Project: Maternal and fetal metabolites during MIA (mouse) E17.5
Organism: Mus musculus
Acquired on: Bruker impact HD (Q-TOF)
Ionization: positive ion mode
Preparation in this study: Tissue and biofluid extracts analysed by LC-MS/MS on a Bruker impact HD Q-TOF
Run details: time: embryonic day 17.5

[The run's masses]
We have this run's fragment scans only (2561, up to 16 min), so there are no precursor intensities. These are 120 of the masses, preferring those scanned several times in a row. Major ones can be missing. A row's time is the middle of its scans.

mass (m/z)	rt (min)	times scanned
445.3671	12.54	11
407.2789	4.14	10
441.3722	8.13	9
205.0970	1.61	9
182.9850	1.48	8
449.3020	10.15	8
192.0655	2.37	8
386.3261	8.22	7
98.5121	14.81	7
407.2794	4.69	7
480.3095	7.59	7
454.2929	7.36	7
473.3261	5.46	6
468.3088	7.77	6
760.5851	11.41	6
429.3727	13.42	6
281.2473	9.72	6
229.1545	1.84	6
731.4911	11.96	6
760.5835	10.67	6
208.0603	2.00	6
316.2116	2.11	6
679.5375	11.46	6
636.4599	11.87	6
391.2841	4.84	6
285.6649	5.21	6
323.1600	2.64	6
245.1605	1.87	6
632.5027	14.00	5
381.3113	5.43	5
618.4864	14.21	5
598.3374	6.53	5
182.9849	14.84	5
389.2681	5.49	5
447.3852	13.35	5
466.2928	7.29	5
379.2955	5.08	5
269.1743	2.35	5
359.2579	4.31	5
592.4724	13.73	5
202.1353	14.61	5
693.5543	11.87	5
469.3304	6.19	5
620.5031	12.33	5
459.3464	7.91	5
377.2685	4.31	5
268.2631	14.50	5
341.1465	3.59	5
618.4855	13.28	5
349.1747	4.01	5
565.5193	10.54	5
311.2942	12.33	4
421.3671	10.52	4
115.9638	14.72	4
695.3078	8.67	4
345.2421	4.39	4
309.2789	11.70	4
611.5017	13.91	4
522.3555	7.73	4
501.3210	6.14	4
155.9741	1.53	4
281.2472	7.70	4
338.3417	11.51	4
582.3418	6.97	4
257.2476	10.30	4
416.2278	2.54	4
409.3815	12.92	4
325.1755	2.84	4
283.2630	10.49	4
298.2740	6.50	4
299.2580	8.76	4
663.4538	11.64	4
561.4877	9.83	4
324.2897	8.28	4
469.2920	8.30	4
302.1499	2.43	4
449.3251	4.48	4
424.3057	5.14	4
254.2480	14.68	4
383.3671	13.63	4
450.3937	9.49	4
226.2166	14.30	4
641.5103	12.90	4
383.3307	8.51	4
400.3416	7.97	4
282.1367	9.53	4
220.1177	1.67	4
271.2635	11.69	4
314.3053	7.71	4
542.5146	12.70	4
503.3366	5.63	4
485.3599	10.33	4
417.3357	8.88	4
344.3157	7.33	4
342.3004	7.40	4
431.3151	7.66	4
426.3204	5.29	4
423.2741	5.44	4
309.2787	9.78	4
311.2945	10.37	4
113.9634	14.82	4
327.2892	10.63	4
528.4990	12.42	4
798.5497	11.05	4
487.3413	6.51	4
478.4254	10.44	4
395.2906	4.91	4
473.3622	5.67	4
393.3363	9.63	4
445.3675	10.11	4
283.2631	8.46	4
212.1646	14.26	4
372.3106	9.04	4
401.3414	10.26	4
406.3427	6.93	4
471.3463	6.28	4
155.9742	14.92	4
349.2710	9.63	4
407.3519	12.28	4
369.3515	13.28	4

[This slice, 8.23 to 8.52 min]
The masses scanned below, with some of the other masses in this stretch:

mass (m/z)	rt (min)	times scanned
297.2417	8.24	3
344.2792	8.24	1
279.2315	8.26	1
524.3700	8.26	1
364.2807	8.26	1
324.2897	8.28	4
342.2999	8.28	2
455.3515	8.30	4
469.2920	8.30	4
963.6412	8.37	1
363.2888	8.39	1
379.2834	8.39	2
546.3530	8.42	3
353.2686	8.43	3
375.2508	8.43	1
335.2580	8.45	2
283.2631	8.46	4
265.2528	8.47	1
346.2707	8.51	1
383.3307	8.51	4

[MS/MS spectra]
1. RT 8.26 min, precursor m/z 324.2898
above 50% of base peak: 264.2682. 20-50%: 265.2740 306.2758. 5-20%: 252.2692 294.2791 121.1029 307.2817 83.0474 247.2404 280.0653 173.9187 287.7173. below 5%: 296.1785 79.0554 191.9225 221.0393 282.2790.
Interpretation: Composition C20H38NO2+; not identified further. This scan alone may not settle the call.
Peak formulas, by exact mass: 252.2692 C17H34N+ (C3H4O2 lost) | 264.2682 C18H34N+ (C2H4O2 lost) | 282.2790 C18H36NO+ (C2H2O lost) | 294.2791 C19H36NO+ (CH2O lost)

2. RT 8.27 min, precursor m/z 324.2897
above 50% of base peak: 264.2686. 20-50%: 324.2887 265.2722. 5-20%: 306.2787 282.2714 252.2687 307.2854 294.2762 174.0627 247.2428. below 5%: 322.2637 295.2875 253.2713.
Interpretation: Composition C20H38NO2+; not identified further. This scan alone may not settle the call.
Peak formulas, by exact mass: 252.2687 C17H34N+ (C3H4O2 lost) | 264.2686 C18H34N+ (C2H4O2 lost) | 306.2787 C20H36NO+ (H2O lost) | 324.2887 C20H38NO2+ precursor

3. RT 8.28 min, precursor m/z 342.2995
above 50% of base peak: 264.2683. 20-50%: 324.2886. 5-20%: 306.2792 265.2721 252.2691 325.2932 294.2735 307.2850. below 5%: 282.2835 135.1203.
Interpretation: [M+H]+ of Cer 20:1;O2, C20H39NO3.
Peak formulas, by exact mass: 252.2691 C17H34N+ (C3H6O3 lost) | 264.2683 C18H34N+ (C2H6O3 lost) | 306.2792 C20H36NO+ (2 H2O lost) | 324.2886 C20H38NO2+ (H2O lost)

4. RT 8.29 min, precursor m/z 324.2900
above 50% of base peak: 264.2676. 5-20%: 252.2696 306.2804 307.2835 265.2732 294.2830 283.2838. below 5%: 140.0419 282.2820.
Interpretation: Composition C20H38NO2+; not identified further. This scan alone may not settle the call.
Peak formulas, by exact mass: 264.2676 C18H34N+ (C2H4O2 lost)

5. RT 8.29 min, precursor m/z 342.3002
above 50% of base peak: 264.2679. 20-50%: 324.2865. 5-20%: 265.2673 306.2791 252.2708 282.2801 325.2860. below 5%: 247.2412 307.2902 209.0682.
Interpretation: Composition C20H40NO3+; not identified further. Another ion of the same compound would help confirm this.
Peak formulas, by exact mass: 247.2412 C18H31+ | 264.2679 C18H34N+ (C2H6O3 lost) | 306.2791 C20H36NO+ (2 H2O lost)

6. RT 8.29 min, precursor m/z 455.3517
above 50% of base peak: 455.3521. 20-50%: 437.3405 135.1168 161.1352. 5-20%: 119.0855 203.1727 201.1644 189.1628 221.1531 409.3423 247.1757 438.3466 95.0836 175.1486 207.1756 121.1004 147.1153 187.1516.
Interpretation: Composition C30H47O3+; not identified further.

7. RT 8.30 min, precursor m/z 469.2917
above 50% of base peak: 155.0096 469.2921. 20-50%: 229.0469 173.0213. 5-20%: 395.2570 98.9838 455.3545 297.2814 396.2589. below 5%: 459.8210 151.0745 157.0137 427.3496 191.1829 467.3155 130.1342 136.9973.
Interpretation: Likely the lipid LPG O-16:1 (C22H45O8P, [M+H]+).
Peak formulas, by exact mass: 98.9838 H4O4P+ | 151.0745 C9H11O2+ | 155.0096 C3H8O5P+ | 173.0213 C3H10O6P+ | 229.0469 C6H14O7P+ | 469.2921 C22H46O8P+ precursor

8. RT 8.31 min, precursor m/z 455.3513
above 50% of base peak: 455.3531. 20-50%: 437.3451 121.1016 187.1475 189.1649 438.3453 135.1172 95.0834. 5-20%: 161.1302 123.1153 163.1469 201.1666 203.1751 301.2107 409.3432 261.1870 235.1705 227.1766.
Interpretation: Composition C30H47O3+; not identified further.

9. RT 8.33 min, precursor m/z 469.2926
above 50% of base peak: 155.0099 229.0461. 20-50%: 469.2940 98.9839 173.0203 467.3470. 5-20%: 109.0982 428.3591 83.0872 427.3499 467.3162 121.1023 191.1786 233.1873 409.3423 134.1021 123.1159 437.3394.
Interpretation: Tentatively the lipid LPG O-16:1 (C22H45O8P, [M+H]+).
Peak formulas, by exact mass: 98.9839 H4O4P+ | 123.1159 C9H15+ | 155.0099 C3H8O5P+ | 173.0203 C3H10O6P+ | 191.1786 C14H23+ | 229.0461 C6H14O7P+ | 469.2940 C22H46O8P+ precursor

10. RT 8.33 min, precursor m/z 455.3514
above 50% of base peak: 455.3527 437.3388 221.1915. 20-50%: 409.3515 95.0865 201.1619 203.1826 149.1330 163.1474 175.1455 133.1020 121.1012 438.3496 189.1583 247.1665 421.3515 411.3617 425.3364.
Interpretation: Composition C30H47O3+; not identified further.

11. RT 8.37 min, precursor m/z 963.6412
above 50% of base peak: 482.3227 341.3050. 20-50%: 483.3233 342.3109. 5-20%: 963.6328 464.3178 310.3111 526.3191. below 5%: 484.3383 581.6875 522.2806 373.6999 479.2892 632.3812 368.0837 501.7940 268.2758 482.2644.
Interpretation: Composition C46H97N2O14P2+; not identified further. Class: Glycerophospholipids.
Peak formulas, by exact mass: 310.3111 C20H40NO+ | 341.3050 C21H41O3+ | 482.3227 C23H49NO7P+ | 484.3383 C23H51NO7P+ | 963.6328 C46H97N2O14P2+ precursor

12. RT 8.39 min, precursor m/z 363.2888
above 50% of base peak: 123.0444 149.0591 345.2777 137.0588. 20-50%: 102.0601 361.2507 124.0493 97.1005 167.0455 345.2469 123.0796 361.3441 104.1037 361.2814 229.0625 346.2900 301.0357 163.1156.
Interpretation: Composition C23H39O3+; not identified further. May be an in-source fragment.

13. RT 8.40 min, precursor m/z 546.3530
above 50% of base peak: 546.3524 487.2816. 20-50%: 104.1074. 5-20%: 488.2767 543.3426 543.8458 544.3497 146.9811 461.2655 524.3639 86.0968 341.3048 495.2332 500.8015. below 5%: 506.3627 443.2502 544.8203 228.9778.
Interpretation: Composition C26H54NNaO7P+; not identified further.

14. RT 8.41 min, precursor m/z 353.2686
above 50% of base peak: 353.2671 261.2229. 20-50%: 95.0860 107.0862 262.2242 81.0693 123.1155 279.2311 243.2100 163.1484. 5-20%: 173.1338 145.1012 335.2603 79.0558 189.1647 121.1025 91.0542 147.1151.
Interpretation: Composition C21H37O4+; not identified further.

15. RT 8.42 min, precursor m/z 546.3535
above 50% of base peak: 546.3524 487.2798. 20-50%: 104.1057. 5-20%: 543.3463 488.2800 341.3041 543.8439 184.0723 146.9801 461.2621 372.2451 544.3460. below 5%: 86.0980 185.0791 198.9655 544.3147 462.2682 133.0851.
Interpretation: Likely the lipid LPC 18:0 (C26H54NO7P, [M+Na]+).
Peak formulas, by exact mass: 185.0791 C7H14NaO4+ | 341.3041 C21H41O3+ | 461.2621 C21H43NaO7P+ (C5H11N lost) | 487.2798 C23H45NaO7P+ (C3H9N lost)

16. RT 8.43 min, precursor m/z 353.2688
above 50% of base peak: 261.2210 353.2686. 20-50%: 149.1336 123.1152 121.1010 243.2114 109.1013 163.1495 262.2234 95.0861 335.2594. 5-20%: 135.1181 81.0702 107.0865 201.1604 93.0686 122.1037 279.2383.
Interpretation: Tentatively the lipid MG 18:3 (C21H36O4, [M+H]+).
Peak formulas, by exact mass: 81.0702 C6H9+ | 95.0861 C7H11+ | 109.1013 C8H13+ | 121.1010 C9H13+ | 243.2114 C18H27+ | 261.2210 C18H29O+ (C3H8O3 lost) | 353.2686 C21H37O4+ precursor

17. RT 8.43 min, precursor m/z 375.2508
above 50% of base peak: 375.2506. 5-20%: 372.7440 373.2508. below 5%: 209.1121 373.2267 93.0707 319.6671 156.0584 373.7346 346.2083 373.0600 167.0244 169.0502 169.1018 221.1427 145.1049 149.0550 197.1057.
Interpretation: Elutes with scan 16, and the two masses fit one molecule, C21H36O4, as [M+H]+ there and [M+Na]+ here. The ion is then C21H36NaO4+.

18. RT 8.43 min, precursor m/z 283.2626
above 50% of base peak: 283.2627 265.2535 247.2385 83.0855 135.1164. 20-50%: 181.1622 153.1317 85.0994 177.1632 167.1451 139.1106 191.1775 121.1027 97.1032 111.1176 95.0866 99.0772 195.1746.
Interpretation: Composition C18H35O2+; not identified further. This scan alone may not settle the call.

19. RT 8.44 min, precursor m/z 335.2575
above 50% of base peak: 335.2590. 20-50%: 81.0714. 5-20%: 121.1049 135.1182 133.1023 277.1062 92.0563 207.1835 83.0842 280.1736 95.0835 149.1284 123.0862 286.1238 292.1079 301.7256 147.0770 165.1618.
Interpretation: Composition C21H35O3+; not identified further. This scan alone may not settle the call.

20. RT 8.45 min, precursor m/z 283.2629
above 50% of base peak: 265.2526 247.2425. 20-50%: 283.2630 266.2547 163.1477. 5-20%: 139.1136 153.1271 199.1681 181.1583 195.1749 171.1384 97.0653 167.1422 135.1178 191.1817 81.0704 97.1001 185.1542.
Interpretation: Composition C18H35O2+; not identified further.
Peak formulas, by exact mass: 81.0704 C6H9+ | 97.0653 C6H9O+ | 153.1271 C10H17O+ | 167.1422 C11H19O+ | 171.1384 C10H19O2+ | 181.1583 C12H21O+ | 185.1542 C11H21O2+ (C7H14 lost) | 195.1749 C13H23O+ (C5H12O lost) | 199.1681 C12H23O2+ (C6H12 lost) | 247.2425 C18H31+ (2 H2O lost) | 265.2526 C18H33O+ (H2O lost) | 283.2630 C18H35O2+ precursor

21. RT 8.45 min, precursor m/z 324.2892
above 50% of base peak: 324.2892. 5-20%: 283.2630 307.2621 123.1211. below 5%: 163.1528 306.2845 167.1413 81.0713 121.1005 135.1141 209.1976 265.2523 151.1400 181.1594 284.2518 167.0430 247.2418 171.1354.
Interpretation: Composition C20H38NO2+; not identified further.

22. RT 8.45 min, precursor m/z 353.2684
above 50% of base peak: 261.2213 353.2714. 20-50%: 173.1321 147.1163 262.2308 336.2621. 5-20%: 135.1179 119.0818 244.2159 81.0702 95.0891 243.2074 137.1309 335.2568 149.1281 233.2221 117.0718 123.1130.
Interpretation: Losses from the precursor: H2O to 335.2568. Tentative formulas, best first: C21H37O4+, score 0.86. Top candidate: [M+H]+ of C21H36O4. Assuming C21H37O4+: assigned product ions: 335.2568 C21H35O3+, 261.2213 C18H29O+, 173.1321 C13H17+, 147.1163 C11H15+, 81.0702 C6H9+.

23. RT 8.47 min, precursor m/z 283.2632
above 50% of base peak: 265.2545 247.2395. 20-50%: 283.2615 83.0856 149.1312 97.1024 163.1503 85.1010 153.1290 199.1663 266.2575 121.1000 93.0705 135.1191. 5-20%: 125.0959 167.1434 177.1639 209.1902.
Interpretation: C18H35O2+; most likely C18H34O2 as [M+H]+. No structure assigned.

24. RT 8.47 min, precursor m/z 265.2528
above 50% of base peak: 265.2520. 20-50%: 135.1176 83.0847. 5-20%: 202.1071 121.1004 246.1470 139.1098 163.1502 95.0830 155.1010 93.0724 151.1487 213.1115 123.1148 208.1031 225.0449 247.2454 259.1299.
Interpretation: Elutes with scan 23, and the two masses fit one molecule, C18H34O2, as [M+H]+ there and [M+H-H2O]+ here. The ion is then C18H33O+.

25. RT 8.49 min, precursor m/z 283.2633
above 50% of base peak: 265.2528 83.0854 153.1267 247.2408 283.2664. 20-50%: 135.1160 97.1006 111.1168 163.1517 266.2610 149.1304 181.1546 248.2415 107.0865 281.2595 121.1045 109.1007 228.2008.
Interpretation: Losses from the precursor: H2O to 265.2528. Tentative formulas, best first: C18H35O2+, score 0.90. Top candidate: [M+H]+ of C18H34O2. Assuming C18H35O2+: peaks explained: 265.2528 C18H33O+, 153.1267 C10H17O+, 135.1160 C10H15+, 111.1168 C8H15+, 109.1007 C8H13+, 97.1006 C7H13+, 83.0854 C6H11+.

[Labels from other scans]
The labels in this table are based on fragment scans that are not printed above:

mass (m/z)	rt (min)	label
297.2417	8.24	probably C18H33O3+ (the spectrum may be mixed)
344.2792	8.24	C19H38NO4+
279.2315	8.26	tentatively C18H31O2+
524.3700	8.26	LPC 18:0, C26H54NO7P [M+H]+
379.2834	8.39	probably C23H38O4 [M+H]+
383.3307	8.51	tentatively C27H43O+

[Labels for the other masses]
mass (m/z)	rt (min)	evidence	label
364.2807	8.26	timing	probably [M+Na]+ of the molecule that gives 342.2999 (Cer 20:1;O2)
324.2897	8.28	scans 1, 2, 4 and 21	probably C20H38NO2+
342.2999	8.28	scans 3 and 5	Cer 20:1;O2, C20H39NO3 [M+H]+
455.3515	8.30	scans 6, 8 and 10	probably C30H47O3+
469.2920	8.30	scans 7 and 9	likely LPG O-16:1, C22H45O8P [M+H]+
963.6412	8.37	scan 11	C46H97N2O14P2+
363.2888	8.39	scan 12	probably C23H39O3+
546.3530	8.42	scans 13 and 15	likely LPC 18:0, C26H54NO7P [M+Na]+
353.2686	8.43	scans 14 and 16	tentatively MG 18:3, C21H36O4 [M+H]+
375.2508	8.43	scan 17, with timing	probably [M+Na]+ of the molecule that gives 353.2686 (tentatively MG 18:3)
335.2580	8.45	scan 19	probably C21H35O3+
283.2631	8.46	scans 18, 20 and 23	probably C18H34O2 [M+H]+
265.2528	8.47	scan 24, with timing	probably [M+H-H2O]+ of the molecule that gives 283.2631 (C18H34O2)
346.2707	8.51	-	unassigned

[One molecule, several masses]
- At 8.28 min, 2 masses probably come from one molecule, Cer 20:1;O2 (C20H39NO3): 342.2999 [M+H]+ and 364.2807 [M+Na]+.
- At 8.43 min, 2 masses probably come from one molecule, tentatively MG 18:3 (C21H36O4): 353.2686 [M+H]+ and 375.2508 [M+Na]+.
- At 8.46 min, 2 masses probably come from one molecule, C18H34O2: 283.2631 [M+H]+ and 265.2528 [M+H-H2O]+.